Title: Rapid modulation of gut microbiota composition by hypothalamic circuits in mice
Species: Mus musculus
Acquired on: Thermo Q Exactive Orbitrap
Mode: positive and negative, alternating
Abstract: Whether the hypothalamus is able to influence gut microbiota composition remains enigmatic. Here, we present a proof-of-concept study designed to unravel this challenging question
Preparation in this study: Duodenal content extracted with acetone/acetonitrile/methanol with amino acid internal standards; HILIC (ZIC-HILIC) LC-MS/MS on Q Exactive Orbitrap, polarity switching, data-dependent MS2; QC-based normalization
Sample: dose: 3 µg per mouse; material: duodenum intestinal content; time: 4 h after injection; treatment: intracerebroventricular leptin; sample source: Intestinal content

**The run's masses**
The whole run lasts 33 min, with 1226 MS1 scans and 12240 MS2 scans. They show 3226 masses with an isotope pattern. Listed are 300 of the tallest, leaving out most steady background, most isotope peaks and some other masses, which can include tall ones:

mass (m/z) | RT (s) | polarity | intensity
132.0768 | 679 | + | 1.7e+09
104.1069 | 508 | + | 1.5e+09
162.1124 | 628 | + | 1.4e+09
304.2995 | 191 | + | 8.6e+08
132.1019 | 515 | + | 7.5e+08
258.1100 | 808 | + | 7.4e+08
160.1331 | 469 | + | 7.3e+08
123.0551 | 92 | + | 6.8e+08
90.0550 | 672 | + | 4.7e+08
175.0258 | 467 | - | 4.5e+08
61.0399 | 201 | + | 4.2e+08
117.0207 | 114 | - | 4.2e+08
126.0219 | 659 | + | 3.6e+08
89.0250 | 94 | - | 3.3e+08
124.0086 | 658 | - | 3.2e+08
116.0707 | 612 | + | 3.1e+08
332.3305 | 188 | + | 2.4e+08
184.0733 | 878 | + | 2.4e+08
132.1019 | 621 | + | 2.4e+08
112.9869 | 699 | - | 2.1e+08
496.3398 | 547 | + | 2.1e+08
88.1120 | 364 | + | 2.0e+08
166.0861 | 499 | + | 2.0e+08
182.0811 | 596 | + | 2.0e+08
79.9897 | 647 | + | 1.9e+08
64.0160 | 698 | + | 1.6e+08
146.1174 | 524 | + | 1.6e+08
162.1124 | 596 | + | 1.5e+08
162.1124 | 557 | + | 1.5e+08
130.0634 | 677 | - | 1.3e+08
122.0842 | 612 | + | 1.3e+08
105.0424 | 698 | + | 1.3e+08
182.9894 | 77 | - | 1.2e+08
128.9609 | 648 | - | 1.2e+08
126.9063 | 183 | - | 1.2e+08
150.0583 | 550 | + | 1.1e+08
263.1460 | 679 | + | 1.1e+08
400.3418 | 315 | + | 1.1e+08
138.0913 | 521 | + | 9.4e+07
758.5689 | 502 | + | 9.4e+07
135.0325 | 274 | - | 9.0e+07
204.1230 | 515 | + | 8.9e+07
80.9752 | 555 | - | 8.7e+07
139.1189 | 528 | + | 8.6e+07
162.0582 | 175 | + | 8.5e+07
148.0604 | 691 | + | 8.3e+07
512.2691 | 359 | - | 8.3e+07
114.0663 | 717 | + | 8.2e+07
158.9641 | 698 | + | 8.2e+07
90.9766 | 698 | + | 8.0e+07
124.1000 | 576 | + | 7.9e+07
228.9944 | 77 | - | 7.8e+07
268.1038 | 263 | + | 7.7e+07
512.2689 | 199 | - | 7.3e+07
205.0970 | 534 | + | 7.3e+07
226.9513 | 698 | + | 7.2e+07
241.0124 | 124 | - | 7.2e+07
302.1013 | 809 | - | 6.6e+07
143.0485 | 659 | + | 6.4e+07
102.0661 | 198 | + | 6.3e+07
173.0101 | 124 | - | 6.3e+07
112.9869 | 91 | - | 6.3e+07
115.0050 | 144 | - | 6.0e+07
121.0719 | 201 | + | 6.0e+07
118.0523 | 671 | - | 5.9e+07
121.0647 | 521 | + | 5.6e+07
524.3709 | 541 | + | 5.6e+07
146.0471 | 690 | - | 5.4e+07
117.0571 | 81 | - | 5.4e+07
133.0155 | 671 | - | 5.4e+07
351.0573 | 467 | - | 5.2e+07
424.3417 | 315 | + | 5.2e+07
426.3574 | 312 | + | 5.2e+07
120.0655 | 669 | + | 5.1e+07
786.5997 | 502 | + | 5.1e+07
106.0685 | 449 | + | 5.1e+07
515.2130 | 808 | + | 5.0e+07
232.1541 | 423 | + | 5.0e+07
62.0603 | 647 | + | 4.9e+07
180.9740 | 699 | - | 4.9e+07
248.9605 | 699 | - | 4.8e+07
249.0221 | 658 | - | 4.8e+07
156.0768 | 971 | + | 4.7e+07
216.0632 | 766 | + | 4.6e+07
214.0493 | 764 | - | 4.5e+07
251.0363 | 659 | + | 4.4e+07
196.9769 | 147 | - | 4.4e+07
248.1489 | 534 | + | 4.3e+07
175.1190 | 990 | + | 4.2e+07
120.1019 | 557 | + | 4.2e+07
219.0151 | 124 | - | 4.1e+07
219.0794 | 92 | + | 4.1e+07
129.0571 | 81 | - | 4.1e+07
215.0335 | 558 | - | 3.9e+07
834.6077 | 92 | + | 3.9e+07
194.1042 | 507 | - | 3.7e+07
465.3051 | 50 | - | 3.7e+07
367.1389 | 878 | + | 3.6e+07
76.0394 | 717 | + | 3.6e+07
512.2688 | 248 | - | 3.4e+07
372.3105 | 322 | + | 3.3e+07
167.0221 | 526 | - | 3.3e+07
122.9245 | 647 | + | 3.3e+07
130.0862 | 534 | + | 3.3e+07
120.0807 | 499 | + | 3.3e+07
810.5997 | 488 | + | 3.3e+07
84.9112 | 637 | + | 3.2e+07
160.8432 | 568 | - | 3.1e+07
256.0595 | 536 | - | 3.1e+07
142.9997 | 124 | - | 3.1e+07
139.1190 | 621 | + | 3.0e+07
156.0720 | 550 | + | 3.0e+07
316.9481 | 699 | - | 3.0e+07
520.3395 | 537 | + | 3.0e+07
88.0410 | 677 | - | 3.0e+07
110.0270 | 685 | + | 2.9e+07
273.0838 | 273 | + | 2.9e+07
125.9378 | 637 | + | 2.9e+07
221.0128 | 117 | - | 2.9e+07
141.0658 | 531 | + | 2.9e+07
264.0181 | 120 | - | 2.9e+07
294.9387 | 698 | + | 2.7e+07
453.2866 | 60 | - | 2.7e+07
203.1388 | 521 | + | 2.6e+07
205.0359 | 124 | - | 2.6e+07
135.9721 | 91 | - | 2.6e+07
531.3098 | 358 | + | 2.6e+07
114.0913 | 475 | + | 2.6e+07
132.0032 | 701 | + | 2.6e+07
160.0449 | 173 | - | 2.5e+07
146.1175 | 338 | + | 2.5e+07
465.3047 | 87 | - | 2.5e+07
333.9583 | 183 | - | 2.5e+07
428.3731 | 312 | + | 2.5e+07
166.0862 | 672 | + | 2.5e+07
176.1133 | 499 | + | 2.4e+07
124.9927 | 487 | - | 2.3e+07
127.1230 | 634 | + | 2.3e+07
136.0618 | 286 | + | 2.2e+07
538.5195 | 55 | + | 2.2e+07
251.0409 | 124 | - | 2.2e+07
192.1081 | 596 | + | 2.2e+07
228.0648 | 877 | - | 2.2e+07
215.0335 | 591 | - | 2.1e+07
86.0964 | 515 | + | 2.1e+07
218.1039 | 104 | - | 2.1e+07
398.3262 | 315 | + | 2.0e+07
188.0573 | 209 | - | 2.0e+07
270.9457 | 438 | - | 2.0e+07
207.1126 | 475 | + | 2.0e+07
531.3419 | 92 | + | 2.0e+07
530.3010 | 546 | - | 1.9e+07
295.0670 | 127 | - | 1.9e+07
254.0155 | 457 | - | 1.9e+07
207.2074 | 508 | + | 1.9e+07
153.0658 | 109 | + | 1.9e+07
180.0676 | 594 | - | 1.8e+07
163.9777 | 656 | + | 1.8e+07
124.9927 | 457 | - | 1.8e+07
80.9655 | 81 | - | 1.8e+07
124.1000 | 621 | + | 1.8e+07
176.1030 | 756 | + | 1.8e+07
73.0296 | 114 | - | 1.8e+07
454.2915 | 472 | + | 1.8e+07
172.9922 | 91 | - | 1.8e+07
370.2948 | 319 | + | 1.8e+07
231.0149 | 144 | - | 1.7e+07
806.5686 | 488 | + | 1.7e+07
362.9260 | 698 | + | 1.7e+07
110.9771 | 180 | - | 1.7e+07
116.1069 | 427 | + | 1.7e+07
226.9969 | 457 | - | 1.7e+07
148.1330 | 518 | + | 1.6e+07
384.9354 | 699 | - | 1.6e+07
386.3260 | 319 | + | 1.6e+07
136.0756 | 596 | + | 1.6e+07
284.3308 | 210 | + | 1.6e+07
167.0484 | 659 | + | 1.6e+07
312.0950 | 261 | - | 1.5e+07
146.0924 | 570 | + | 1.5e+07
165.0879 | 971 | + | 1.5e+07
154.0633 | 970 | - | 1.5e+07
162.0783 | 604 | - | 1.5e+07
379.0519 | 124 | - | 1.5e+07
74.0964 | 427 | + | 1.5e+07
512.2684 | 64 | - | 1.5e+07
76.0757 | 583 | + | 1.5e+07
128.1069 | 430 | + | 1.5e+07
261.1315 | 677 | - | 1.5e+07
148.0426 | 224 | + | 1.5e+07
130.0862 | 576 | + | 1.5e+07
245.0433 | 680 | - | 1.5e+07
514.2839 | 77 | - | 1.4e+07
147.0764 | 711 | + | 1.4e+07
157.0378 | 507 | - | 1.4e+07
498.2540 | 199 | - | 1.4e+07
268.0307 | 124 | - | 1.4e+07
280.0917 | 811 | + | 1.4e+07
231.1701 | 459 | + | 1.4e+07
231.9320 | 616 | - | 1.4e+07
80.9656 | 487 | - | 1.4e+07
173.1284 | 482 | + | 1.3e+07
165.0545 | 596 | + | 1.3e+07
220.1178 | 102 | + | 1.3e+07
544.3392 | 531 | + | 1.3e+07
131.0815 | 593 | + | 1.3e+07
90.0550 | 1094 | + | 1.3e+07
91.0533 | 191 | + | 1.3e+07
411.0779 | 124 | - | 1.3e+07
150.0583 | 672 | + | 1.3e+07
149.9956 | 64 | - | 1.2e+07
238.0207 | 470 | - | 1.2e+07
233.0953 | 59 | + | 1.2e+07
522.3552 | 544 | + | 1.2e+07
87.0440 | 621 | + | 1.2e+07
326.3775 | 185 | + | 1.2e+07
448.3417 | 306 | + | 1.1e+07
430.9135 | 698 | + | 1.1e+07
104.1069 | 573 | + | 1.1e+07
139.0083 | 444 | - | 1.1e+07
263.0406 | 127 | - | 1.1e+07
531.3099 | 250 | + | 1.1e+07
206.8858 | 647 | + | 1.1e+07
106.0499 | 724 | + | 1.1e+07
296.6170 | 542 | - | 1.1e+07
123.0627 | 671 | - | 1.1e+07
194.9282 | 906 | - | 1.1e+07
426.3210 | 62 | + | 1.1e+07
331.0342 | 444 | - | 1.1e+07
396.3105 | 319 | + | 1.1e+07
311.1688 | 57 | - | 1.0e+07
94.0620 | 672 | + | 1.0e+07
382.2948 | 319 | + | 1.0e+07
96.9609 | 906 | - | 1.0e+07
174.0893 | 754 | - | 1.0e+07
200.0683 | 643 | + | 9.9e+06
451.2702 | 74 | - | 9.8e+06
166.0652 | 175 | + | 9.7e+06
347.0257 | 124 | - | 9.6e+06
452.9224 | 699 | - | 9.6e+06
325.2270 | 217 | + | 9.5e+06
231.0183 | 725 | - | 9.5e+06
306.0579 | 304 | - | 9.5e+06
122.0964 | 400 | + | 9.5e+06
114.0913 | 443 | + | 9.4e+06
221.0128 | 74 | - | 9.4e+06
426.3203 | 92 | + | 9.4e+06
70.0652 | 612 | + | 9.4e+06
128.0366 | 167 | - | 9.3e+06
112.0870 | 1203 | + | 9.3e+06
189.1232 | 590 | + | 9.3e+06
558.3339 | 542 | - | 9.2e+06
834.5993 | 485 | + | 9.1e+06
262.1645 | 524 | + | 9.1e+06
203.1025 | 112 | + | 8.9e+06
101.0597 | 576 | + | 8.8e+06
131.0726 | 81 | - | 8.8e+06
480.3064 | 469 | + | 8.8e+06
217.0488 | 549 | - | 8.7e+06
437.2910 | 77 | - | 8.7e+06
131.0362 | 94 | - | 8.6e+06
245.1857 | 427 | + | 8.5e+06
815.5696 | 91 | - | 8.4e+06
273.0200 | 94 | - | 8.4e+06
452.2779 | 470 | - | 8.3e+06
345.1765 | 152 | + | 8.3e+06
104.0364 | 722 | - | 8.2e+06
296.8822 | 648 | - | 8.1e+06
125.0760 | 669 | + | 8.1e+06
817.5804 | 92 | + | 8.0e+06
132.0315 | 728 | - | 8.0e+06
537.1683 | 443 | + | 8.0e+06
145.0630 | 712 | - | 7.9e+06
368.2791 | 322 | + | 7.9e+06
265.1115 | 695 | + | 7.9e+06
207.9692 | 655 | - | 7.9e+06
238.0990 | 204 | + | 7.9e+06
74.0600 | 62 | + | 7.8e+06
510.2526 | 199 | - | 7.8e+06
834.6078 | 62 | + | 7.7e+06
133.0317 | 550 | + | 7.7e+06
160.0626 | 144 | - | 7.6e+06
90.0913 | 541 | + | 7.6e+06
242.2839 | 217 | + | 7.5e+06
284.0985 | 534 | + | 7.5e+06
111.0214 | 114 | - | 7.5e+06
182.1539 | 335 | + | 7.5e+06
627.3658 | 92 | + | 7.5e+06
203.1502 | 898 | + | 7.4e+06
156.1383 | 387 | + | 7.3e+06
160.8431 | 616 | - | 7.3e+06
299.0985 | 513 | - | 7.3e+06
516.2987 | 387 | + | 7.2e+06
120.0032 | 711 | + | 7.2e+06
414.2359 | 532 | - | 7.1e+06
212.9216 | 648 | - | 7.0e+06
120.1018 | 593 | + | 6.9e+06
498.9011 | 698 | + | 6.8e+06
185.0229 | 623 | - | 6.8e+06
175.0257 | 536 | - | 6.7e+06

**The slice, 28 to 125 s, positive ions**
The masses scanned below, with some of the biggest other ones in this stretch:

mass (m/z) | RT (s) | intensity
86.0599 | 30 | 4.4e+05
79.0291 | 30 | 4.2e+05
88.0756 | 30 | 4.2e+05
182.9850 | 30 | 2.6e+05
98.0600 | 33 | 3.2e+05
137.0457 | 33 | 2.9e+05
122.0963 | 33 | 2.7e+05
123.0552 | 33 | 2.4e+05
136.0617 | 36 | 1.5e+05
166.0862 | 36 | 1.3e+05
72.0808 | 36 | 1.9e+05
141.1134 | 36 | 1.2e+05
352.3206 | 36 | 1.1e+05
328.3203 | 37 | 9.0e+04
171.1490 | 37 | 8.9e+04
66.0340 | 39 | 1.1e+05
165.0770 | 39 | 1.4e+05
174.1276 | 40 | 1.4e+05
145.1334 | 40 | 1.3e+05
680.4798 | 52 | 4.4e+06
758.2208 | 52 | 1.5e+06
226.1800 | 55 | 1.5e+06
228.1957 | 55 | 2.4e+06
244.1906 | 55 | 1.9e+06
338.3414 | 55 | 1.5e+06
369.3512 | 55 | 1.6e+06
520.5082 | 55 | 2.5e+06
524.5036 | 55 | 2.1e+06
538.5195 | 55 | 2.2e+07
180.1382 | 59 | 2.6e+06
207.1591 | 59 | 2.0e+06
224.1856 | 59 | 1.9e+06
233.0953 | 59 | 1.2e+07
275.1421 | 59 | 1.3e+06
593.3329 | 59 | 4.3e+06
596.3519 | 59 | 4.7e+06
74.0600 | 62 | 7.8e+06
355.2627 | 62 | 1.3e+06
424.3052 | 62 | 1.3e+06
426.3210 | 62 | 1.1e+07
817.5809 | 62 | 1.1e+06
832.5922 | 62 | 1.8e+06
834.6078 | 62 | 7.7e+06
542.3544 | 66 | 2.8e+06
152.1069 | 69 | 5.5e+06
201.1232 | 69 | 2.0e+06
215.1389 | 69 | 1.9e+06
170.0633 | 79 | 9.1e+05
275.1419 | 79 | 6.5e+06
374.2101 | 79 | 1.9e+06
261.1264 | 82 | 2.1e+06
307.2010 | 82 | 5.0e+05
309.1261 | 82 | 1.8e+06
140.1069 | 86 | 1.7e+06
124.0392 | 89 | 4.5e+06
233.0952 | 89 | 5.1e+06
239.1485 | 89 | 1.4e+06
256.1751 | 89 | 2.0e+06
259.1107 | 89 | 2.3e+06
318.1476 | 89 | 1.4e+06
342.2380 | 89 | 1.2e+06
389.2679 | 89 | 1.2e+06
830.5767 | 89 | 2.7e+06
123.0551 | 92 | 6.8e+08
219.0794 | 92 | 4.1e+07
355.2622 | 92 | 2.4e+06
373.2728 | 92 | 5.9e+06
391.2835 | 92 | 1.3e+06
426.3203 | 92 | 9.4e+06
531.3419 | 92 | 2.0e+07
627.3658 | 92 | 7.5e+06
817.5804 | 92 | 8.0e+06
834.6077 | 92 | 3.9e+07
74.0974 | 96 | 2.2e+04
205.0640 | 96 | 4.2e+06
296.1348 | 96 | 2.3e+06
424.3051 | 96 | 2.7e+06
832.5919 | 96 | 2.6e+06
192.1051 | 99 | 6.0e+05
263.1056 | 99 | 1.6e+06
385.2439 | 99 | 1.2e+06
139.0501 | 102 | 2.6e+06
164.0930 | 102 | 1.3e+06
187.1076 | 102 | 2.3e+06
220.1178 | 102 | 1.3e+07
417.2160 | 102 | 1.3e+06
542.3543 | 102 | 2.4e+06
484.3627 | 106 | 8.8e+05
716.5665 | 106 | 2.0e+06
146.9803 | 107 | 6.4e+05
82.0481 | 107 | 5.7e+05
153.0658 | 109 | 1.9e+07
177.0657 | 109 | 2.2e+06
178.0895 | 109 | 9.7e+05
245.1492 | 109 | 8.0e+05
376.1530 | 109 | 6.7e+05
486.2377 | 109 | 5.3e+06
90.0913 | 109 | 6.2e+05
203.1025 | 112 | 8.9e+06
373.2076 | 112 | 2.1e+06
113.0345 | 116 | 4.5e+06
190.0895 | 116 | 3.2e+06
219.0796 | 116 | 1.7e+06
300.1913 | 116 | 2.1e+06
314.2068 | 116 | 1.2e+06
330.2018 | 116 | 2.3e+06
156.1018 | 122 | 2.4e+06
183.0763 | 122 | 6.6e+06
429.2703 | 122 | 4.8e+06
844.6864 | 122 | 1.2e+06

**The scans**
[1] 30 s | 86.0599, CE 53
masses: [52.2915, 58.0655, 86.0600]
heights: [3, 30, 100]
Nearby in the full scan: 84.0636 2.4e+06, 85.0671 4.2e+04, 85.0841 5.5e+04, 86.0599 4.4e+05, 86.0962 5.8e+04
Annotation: Ion C4H8NO+, likely [M+H]+ of C4H7NO; structure open. This scan alone may not settle the call.
Peaks: 86.0600: precursor; 58.0655: C3H8N+ (CO lost)

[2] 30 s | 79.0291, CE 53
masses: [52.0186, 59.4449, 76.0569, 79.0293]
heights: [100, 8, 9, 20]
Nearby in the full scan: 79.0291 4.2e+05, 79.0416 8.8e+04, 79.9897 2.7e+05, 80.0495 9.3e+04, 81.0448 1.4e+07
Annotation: Ion C4H3N2+, likely [M+H]+ of C4H2N2; structure open. This scan alone may not settle the call.
Peaks: 79.0293: precursor; 52.0186: C3H2N+ (HCN lost)

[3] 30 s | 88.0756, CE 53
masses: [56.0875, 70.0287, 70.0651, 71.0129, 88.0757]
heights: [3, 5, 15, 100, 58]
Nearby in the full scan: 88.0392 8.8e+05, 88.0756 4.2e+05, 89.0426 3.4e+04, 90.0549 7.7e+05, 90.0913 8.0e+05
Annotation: Ion formula C4H10NO+; adduct and structure open. This scan alone may not settle the call. Some main peaks are unassigned, so the spectrum may be mixed. The spectrum may be mixed.

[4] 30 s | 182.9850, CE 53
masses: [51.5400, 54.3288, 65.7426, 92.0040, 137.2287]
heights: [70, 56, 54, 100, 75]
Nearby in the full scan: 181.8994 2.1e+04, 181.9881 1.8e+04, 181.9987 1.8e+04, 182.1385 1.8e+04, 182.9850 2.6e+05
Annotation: Reads as inorganic or metal-containing ion. This scan alone may not settle the call.

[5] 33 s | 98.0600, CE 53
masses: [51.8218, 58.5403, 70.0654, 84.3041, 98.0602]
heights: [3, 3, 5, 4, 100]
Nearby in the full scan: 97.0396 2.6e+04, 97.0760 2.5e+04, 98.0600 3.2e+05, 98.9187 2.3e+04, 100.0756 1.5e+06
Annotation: Ion formula C5H8NO+; adduct and structure open. This scan alone may not settle the call.

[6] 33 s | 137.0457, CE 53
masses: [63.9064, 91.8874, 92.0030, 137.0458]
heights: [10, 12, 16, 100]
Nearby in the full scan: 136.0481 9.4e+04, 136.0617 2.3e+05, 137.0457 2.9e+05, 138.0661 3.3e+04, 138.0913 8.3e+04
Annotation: Best ion formula, uncertain: C5H5N4O+.

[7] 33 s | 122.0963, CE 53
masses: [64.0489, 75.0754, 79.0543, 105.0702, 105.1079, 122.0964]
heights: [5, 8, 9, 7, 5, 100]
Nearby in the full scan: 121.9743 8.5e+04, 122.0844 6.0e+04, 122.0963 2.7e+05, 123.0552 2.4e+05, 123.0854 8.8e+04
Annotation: Ion formula C8H12N+; adduct and structure open.

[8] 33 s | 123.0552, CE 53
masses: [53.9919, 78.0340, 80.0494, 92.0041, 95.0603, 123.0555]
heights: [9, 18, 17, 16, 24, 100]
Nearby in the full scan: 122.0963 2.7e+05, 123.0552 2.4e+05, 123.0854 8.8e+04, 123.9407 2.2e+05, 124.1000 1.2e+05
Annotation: Ion C6H7N2O+, likely [M+H]+ of C6H6N2O; structure open.
Peaks: 123.0555: precursor; 95.0603: C5H7N2+ (CO lost); 80.0494: C5H6N+ (HNCO lost); 78.0340: C5H4N+ (CH3NO lost)
Candidates for C6H6N2O [M+H]+, with the chance of each: Nicotinamide, NC(=O)c1cccnc1 (0.34); something else (0.66)

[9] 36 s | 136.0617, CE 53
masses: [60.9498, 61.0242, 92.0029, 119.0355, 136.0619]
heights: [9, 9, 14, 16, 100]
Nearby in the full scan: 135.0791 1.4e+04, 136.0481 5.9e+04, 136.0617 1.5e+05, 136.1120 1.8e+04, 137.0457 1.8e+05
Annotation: Ion formula C5H6N5+; adduct and structure open.

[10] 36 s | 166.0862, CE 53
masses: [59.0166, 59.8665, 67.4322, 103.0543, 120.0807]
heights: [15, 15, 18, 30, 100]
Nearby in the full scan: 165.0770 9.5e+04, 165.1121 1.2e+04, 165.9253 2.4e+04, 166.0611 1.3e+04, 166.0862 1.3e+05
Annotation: Ion C9H12NO2+, likely [M+H]+ of C9H11NO2; structure open.
Peaks: 120.0807: C8H10N+ (CH2O2 lost); 103.0543: C8H7+ (CH5NO2 lost)
Candidates for C9H11NO2 [M+H]+, with the chance of each: Phenylalanine, NC(Cc1ccccc1)C(=O)O (0.34); something else (0.66)

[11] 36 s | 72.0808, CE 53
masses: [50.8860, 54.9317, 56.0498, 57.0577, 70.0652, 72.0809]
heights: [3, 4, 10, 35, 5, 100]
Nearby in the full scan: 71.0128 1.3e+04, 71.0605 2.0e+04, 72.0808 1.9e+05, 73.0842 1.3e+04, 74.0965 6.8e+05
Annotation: Ion formula C4H10N+; adduct and structure open. May be an in-source fragment.
Peaks: 72.0809: precursor; 56.0498: C3H6N+ (CH4 lost)

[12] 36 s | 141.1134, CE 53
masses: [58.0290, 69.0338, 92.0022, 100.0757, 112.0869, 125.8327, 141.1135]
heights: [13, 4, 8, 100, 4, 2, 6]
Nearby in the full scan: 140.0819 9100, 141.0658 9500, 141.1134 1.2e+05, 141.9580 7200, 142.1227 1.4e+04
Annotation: Best ion formula, uncertain: C6H13N4+.

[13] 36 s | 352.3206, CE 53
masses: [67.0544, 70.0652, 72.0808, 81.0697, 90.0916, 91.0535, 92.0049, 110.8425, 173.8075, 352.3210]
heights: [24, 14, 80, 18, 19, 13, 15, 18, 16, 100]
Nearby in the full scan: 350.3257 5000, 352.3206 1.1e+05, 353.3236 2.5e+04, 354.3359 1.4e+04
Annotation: Tentatively 2-(dimethylamino)ethyl (9Z,12Z)-octadeca-9,12-dienoate, CCCCCC=CCC=CCCCCCCCC(=O)OCCN(C)C or a related isomer (C22H41NO2, [M+H]+). Likely class: Fatty Acyls.
Peaks: 352.3210: precursor; 91.0535: C7H7+; 90.0916: C4H12NO+; 81.0697: C6H9+; 72.0808: C4H10N+; 70.0652: C4H8N+; 67.0544: C5H7+

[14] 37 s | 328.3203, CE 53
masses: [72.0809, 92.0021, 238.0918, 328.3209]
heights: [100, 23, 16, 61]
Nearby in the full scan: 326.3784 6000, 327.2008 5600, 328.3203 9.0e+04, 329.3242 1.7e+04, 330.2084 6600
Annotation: Best ion formula, uncertain: C20H42NO2+.
Peaks: 328.3209: precursor; 72.0809: C4H10N+

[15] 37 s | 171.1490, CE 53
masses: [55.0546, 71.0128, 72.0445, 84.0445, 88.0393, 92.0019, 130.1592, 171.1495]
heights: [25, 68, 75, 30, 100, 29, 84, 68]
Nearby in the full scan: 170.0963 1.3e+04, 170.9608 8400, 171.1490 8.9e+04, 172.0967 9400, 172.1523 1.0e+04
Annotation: Ion formula C9H19N2O+; adduct and structure open. This scan alone may not settle the call. Some main peaks are unassigned, so the spectrum may be mixed.

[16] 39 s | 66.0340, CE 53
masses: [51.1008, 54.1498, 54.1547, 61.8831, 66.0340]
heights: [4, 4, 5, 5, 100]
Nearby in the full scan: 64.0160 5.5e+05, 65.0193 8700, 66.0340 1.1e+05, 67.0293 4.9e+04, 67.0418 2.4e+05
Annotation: Ion formula C4H4N+; adduct and structure open. May be an in-source fragment.

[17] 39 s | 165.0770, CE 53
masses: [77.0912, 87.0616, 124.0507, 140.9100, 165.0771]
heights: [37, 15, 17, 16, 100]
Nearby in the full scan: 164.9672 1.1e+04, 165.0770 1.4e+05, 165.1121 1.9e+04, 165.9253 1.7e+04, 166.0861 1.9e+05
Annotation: Ion formula C7H9N4O+; adduct and structure open. This scan alone may not settle the call.

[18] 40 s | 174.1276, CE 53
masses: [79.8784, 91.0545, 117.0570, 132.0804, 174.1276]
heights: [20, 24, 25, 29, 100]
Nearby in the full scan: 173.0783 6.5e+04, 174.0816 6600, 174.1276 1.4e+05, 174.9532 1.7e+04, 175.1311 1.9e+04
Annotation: Ion C12H16N+, likely [M+H]+ of C12H15N; structure open.
Peaks: 174.1276: precursor; 132.0804: C9H10N+ (C3H6 lost); 117.0570: C8H7N+•; 91.0545: C7H7+ (C5H9N lost)
Candidates, with the chance of each: 2,3,3-Trimethyl-3,4-dihydroisoquinolinium, C[N+]1=Cc2ccccc2CC1(C)C as [M]+ (0.07); 3-butyl-1H-indole, CCCCc1c[nH]c2ccccc12 as [M+H]+ (0.03); something else (0.90)

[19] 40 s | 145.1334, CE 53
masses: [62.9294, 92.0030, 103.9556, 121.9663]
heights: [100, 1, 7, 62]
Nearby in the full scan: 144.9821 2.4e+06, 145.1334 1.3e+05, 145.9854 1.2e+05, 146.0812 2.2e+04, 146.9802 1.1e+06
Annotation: Best ion formula, uncertain: C7H17N2O+. This ion alone may not settle the call. Some main peaks are unassigned, so the spectrum may be mixed. The spectrum may be mixed.

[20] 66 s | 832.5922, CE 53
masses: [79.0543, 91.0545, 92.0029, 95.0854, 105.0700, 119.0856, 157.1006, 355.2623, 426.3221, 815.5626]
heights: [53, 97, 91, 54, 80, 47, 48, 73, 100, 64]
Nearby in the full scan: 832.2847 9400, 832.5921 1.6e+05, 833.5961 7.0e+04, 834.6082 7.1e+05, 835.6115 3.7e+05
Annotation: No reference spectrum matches. No confident formula. Low-mass fragments fit 119.0856 C9H11+, 105.0700 C8H9+, 95.0854 C7H11+, 91.0545 C7H7+, 79.0543 C6H7+. Possible markers: 91.0545 (benzyl or tropylium).

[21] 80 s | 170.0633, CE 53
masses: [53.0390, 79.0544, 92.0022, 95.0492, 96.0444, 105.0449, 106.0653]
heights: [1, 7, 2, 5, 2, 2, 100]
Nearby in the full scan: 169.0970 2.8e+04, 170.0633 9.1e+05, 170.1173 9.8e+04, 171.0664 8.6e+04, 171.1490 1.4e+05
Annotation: Ion formula C8H12NOS+; adduct and structure open.
Peaks: 106.0653: C7H8N+ (CH4OS lost); 95.0492: C6H7O+ (C2H5NS lost); 79.0544: C6H7+ (C2H5NOS lost)

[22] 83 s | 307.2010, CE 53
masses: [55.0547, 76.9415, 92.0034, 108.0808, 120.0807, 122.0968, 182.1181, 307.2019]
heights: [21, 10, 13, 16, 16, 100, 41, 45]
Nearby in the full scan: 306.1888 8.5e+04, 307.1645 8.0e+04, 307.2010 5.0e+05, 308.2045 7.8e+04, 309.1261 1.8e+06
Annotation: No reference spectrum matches. Ranked ion formulas (unconfirmed): C17H27N2O3+, score 0.75. The first would be C17H26N2O3 as [M+H]+. If C17H27N2O3+: fragment formulas: 182.1181 C10H16NO2+, 122.0968 C8H12N+, 120.0807 C8H10N+, 108.0808 C7H10N+, 55.0547 C4H7+.

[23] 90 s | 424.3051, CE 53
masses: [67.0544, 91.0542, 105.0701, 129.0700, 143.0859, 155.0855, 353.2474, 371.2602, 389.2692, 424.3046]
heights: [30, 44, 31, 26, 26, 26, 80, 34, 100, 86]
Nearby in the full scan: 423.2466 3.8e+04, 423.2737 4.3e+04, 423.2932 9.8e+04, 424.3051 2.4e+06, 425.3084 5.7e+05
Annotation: Ion formula C24H42NO5+; adduct and structure open.
Peaks: 424.3046: precursor; 389.2692: C24H37O4+ (H2O + NH3 lost); 353.2474: C24H33O2+; 155.0855: C12H11+; 143.0859: C11H11+; 129.0700: C10H9+; 105.0701: C8H9+; 91.0542: C7H7+; 67.0544: C5H7+

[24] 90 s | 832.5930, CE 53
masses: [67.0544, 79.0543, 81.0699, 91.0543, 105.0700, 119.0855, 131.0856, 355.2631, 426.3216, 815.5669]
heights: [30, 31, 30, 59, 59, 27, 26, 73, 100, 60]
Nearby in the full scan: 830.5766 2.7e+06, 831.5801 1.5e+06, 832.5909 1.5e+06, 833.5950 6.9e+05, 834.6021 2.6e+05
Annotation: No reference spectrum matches. No confident formula. Losses from the precursor: NH3 to 815.5669. Low-mass fragments fit 131.0856 C10H11+, 119.0855 C9H11+, 105.0700 C8H9+, 91.0543 C7H7+, 81.0699 C6H9+, 79.0543 C6H7+, 67.0544 C5H7+. Possible markers: 91.0543 (benzyl or tropylium).

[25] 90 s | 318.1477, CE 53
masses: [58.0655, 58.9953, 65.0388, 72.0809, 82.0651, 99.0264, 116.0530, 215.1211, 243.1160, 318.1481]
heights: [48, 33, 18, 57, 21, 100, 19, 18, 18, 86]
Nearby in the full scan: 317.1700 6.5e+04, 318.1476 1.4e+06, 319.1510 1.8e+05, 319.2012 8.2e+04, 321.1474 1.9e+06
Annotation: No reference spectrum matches. Ranked ion formulas (unconfirmed): C13H24N3O4S+, score 0.38. Losses from the precursor: C2H5NO2 to 243.1160. Low-mass fragments fit 82.0651 C5H8N+, 72.0809 C4H10N+, 65.0388 C5H5+, 58.0655 C3H8N+.

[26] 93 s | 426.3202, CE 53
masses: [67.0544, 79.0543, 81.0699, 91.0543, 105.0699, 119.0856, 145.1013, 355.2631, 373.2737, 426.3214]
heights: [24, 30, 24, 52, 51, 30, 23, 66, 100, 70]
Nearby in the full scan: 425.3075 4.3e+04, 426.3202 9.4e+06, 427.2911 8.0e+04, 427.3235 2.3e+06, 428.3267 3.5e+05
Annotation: [M+NH4]+, C24H40O5, CC(CCC(=O)O)C1CCC2C3C(O)CC4CC(O)CCC4(C)C3CC(O)C12C, cholic acid [level 2].
Peaks: 426.3214: precursor; 373.2737: C24H37O3+ (2 H2O + NH3 lost); 355.2631: C24H35O2+; 145.1013: C11H13+; 119.0856: C9H11+; 105.0699: C8H9+; 91.0543: C7H7+; 81.0699: C6H9+; 79.0543: C6H7+; 67.0544: C5H7+

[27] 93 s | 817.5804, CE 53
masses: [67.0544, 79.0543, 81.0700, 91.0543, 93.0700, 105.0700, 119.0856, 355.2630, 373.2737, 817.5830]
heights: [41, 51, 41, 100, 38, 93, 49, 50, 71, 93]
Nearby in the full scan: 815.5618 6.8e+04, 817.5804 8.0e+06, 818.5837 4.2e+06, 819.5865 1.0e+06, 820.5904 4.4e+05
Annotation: Comes out with scan 26, and together they fit one molecule, C24H40O5, as [M+NH4]+ there and [2M+H]+ here. That would make the ion C48H81O10+.
Peaks: 817.5830: precursor; 373.2737: C24H37O3+; 355.2630: C24H35O2+; 119.0856: C9H11+; 105.0700: C8H9+; 93.0700: C7H9+; 91.0543: C7H7+; 81.0700: C6H9+; 79.0543: C6H7+; 67.0544: C5H7+

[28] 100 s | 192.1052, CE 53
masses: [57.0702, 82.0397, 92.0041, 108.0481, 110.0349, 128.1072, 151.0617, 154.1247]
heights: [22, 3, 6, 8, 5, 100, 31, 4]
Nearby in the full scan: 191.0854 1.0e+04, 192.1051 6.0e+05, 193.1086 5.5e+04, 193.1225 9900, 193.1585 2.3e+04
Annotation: Ion C8H18NO2S+, likely [M+H]+ of C8H17NO2S; structure open.
Peaks: 128.1072: C7H14NO+ (CH4OS lost); 108.0481: C3H10NOS+ (C5H8O lost); 57.0702: C4H9+ (C4H9NO2S lost)

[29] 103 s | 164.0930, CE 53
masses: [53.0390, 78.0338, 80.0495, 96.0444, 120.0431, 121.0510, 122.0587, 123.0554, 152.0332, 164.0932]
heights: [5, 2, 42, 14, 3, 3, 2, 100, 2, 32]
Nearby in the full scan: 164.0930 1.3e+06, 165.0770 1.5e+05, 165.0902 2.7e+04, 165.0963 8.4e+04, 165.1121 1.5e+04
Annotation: Best ion formula, uncertain: C7H10N5+.

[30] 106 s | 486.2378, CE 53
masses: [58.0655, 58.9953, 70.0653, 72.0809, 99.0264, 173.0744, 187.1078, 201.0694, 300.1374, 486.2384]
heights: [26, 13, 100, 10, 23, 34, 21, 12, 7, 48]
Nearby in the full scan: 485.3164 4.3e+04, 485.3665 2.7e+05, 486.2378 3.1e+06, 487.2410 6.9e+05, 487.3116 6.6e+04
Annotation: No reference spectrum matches. No confident formula. Low-mass fragments fit 72.0809 C4H10N+, 70.0653 C4H8N+, 58.0655 C3H8N+. Possible markers: 70.0653 (proline immonium).

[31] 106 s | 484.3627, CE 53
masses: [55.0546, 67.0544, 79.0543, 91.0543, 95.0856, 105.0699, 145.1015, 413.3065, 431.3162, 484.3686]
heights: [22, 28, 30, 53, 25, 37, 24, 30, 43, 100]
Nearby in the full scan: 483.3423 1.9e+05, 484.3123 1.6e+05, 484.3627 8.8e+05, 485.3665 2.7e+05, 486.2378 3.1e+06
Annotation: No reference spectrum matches. Ranked ion formulas (unconfirmed): C27H50NO6+, score 0.90. If C27H50NO6+: assigned ions: 431.3162 C27H43O4+, 413.3065 C27H41O3+, 145.1015 C11H13+, 105.0699 C8H9+, 95.0856 C7H11+, 91.0543 C7H7+, 79.0543 C6H7+, 67.0544 C5H7+, 55.0546 C4H7+.

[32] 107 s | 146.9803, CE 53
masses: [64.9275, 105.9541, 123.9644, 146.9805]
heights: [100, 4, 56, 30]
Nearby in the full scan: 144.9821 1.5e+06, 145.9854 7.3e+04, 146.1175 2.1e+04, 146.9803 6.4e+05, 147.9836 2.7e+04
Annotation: Reads as inorganic or metal-containing ion.

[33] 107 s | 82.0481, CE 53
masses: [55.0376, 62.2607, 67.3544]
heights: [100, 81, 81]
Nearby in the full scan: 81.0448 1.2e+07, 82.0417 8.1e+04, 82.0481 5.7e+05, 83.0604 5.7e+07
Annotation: Ion formula C4H5N2+; adduct and structure open. What was isolated is the M+1 isotope of that ion.

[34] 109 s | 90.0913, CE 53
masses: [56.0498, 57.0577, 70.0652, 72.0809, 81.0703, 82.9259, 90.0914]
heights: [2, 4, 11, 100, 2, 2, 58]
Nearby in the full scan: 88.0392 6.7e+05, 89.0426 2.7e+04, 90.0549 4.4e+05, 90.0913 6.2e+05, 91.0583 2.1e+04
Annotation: [M+H]+ of C4H11NO, probably Dimethylethanolamine, CN(C)CCO.
Peaks: 90.0914: precursor; 72.0809: C4H10N+ (H2O lost)
Candidates for C4H11NO [M+H]+, with the chance of each: Dimethylethanolamine, CN(C)CCO (0.77); something else (0.23)

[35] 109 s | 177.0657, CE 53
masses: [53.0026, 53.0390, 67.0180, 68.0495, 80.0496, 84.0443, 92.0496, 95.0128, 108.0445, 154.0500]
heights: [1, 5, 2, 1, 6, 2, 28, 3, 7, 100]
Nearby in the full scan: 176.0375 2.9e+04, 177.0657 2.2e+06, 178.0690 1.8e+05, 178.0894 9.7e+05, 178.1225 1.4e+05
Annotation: Ion C9H9N2O2+, likely [M+H]+ of C9H8N2O2; structure open. Some main peaks are unassigned, so the spectrum may be mixed.

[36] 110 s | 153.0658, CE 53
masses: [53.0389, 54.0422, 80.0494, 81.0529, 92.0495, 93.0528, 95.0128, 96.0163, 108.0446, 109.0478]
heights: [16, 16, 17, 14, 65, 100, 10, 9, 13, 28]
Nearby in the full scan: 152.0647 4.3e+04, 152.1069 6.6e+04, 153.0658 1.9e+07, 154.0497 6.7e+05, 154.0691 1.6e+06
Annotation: [M+H]+ of C7H8N2O2, probably N1-Methyl-4-pyridone-3-carboxamide, Cn1ccc(=O)c(C(N)=O)c1. Some main peaks are unassigned, so the spectrum may be mixed.

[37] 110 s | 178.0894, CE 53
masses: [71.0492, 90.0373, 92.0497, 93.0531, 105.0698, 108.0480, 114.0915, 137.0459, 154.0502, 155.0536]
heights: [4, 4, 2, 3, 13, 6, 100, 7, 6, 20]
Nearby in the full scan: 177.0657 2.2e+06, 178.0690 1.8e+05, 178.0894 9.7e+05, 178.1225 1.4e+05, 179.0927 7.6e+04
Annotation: Ion C7H16NO2S+, likely [M+H]+ of C7H15NO2S; structure open.
Peaks: 114.0915: C6H12NO+ (CH4OS lost); 108.0480: C3H10NOS+ (C4H6O lost); 90.0373: C3H8NS+ (C4H8O2 lost); 71.0492: C4H7O+ (C3H9NOS lost)

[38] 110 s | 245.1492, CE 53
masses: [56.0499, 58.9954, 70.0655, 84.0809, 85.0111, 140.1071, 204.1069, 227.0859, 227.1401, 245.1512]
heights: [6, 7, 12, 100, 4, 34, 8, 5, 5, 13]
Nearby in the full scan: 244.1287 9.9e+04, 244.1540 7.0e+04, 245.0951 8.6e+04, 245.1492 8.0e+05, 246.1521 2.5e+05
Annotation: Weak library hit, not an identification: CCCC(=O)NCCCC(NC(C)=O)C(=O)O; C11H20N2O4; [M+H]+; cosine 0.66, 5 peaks. No confident formula. Low-mass fragments fit 140.1071 C8H14NO+, 84.0809 C5H10N+, 70.0655 C4H8N+, 56.0499 C3H6N+. Possible markers: 84.0809 (lysine or pipecolate immonium).

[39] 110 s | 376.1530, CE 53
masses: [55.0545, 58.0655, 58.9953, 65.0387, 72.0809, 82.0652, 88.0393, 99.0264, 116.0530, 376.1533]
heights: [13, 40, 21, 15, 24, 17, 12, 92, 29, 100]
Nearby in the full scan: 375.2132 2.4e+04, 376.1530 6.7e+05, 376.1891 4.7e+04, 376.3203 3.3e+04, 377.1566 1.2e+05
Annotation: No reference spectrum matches. Ranked ion formulas (unconfirmed): C15H26N3O6S+, score 0.31. Low-mass fragments fit 88.0393 C3H6NO2+, 82.0652 C5H8N+, 72.0809 C4H10N+, 65.0387 C5H5+, 58.0655 C3H8N+, 55.0545 C4H7+.

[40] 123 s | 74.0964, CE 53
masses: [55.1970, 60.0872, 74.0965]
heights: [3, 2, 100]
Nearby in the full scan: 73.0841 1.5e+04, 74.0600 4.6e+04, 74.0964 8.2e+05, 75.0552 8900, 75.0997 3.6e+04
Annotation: Ion formula C4H12N+; adduct and structure open. This scan alone may not settle the call.

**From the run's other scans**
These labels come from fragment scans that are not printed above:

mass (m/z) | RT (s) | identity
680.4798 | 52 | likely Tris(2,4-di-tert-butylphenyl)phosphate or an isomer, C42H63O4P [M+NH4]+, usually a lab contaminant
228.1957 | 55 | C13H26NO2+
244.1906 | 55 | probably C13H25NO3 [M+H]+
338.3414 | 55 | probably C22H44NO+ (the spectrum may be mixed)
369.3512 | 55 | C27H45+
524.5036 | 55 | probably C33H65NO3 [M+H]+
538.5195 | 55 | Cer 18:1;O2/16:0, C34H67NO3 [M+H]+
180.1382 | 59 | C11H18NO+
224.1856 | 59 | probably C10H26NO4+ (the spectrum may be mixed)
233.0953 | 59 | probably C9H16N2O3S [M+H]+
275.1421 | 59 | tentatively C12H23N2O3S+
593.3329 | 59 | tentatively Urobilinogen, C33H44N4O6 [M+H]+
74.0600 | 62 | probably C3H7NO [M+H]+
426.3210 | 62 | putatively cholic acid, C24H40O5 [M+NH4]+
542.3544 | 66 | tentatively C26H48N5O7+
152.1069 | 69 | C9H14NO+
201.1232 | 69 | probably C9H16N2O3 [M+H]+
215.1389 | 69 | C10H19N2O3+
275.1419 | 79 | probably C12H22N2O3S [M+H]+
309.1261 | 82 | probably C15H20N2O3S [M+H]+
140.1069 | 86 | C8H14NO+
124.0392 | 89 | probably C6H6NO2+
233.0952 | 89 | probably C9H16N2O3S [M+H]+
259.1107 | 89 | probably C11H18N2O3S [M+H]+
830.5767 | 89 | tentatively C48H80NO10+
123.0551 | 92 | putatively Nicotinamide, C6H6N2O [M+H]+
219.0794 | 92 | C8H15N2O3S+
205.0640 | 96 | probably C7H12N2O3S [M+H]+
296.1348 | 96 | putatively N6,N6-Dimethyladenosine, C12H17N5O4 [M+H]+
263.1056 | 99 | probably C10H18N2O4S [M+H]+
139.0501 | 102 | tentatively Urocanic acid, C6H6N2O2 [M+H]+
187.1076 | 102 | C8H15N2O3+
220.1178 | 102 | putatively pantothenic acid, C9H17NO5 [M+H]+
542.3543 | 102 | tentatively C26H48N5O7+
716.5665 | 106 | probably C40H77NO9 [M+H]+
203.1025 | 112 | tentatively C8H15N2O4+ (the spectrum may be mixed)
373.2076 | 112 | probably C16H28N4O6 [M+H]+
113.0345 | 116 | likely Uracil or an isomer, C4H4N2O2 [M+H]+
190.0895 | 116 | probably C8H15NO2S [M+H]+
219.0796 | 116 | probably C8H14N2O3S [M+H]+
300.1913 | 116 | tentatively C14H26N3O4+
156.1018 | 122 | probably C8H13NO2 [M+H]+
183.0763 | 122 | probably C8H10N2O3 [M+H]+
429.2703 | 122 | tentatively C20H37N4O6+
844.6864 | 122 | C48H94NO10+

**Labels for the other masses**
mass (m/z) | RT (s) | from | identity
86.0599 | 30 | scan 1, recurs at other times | probably C4H7NO [M+H]+ (perhaps background, or a peak's tail)
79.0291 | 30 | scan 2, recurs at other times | probably C4H2N2 [M+H]+ (perhaps background, or a peak's tail)
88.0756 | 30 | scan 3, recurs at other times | probably C4H10NO+ (the spectrum may be mixed) (perhaps background, or a peak's tail)
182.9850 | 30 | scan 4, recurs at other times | probably an inorganic or metal-containing ion (perhaps background, or a peak's tail)
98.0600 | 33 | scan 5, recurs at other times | probably C5H8NO+ (perhaps background, or a peak's tail)
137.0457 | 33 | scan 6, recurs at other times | tentatively C5H5N4O+ (perhaps background, or a peak's tail)
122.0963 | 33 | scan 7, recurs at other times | probably C8H12N+ (perhaps background, or a peak's tail)
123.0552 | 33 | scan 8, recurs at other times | probably C6H6N2O [M+H]+ (perhaps background, or a peak's tail)
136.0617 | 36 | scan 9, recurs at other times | probably C5H6N5+ (perhaps background, or a peak's tail)
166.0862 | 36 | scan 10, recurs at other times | probably C9H11NO2 [M+H]+ (perhaps background, or a peak's tail)
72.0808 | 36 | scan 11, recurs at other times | C4H10N+ (perhaps background, or a peak's tail)
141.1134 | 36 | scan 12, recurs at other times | tentatively C6H13N4+ (perhaps background, or a peak's tail)
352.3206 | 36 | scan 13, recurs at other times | tentatively 2-(dimethylamino)ethyl (9Z,12Z)-octadeca-9,12-dienoate or an isomer, C22H41NO2 [M+H]+ (perhaps background, or a peak's tail)
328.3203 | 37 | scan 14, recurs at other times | tentatively C20H42NO2+ (perhaps background, or a peak's tail)
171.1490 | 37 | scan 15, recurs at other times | probably C9H19N2O+ (the spectrum may be mixed) (perhaps background, or a peak's tail)
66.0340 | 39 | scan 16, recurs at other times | probably C4H4N+ (perhaps background, or a peak's tail)
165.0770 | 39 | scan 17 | probably C7H9N4O+
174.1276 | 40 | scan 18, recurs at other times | probably C12H15N [M+H]+ (perhaps background, or a peak's tail)
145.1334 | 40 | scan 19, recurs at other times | tentatively C7H17N2O+ (the spectrum may be mixed) (perhaps background, or a peak's tail)
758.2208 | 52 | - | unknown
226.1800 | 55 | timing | probably [M+H-H2O]+ of the molecule that gives 244.1906 (C13H25NO3)
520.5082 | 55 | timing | probably [M+H-H2O]+ of the molecule that gives 538.5195 (Cer 18:1;O2/16:0)
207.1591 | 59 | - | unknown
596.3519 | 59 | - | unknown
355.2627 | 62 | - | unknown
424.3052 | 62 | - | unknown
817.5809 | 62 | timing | probably [2M+H]+ of the molecule that gives 426.3210 (putatively cholic acid)
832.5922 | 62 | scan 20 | unknown
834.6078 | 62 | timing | probably [2M+NH4]+ of the molecule that gives 426.3210 (putatively cholic acid)
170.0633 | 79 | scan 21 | C8H12NOS+
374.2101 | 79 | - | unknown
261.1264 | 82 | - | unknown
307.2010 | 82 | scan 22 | unknown
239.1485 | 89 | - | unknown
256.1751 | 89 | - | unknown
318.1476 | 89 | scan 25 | unknown
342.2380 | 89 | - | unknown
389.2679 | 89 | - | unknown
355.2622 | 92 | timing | probably an in-source fragment of the molecule that gives 426.3203 (putatively cholic acid)
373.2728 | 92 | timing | probably [M+H-2H2O]+ of the molecule that gives 426.3203 (putatively cholic acid)
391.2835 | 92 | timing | probably [M+H-H2O]+ of the molecule that gives 426.3203 (putatively cholic acid)
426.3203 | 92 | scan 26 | putatively cholic acid, C24H40O5 [M+NH4]+
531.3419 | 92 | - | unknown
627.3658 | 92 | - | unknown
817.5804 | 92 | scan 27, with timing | probably [2M+H]+ of the molecule that gives 426.3203 (putatively cholic acid)
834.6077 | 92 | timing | probably [2M+NH4]+ of the molecule that gives 426.3203 (putatively cholic acid)
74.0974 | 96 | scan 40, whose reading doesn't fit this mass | unknown
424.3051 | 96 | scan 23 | C24H42NO5+
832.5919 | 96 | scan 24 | unknown
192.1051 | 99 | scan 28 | probably C8H17NO2S [M+H]+
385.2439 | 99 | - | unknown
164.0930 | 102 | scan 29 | tentatively C7H10N5+
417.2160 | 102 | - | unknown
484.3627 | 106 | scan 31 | unknown
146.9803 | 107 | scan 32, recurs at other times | probably an inorganic or metal-containing ion (perhaps background, or a peak's tail)
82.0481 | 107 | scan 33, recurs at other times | perhaps an isotope peak of C4H5N2+ (perhaps background, or a peak's tail)
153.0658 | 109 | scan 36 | likely N1-Methyl-4-pyridone-3-carboxamide, C7H8N2O2 [M+H]+ (the spectrum may be mixed)
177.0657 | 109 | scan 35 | probably C9H8N2O2 [M+H]+ (the spectrum may be mixed)
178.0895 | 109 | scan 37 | probably C7H15NO2S [M+H]+
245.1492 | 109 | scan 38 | unknown
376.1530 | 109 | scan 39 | unknown
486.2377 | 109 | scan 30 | unknown
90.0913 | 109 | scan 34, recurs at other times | likely Dimethylethanolamine, C4H11NO [M+H]+ (perhaps background, or a peak's tail)
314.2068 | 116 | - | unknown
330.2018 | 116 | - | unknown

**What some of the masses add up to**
- At 55 s, 2 masses probably come from one molecule, Cer 18:1;O2/16:0 (C34H67NO3): 538.5195 [M+H]+ and 520.5082 [M+H-H2O]+.
- At 55 s, 2 masses probably come from one molecule, C13H25NO3: 244.1906 [M+H]+ and 226.1800 [M+H-H2O]+.
- At 62 s, 3 masses probably come from one molecule, putatively cholic acid (C24H40O5): 426.3210 [M+NH4]+, 817.5809 [2M+H]+ and 834.6078 [2M+NH4]+.
- At 92 s, 6 masses probably come from one molecule, putatively cholic acid (C24H40O5): 426.3203 [M+NH4]+, 391.2835 [M+H-H2O]+, 373.2728 [M+H-2H2O]+, 817.5804 [2M+H]+, 834.6077 [2M+NH4]+ and 355.2622 fragment.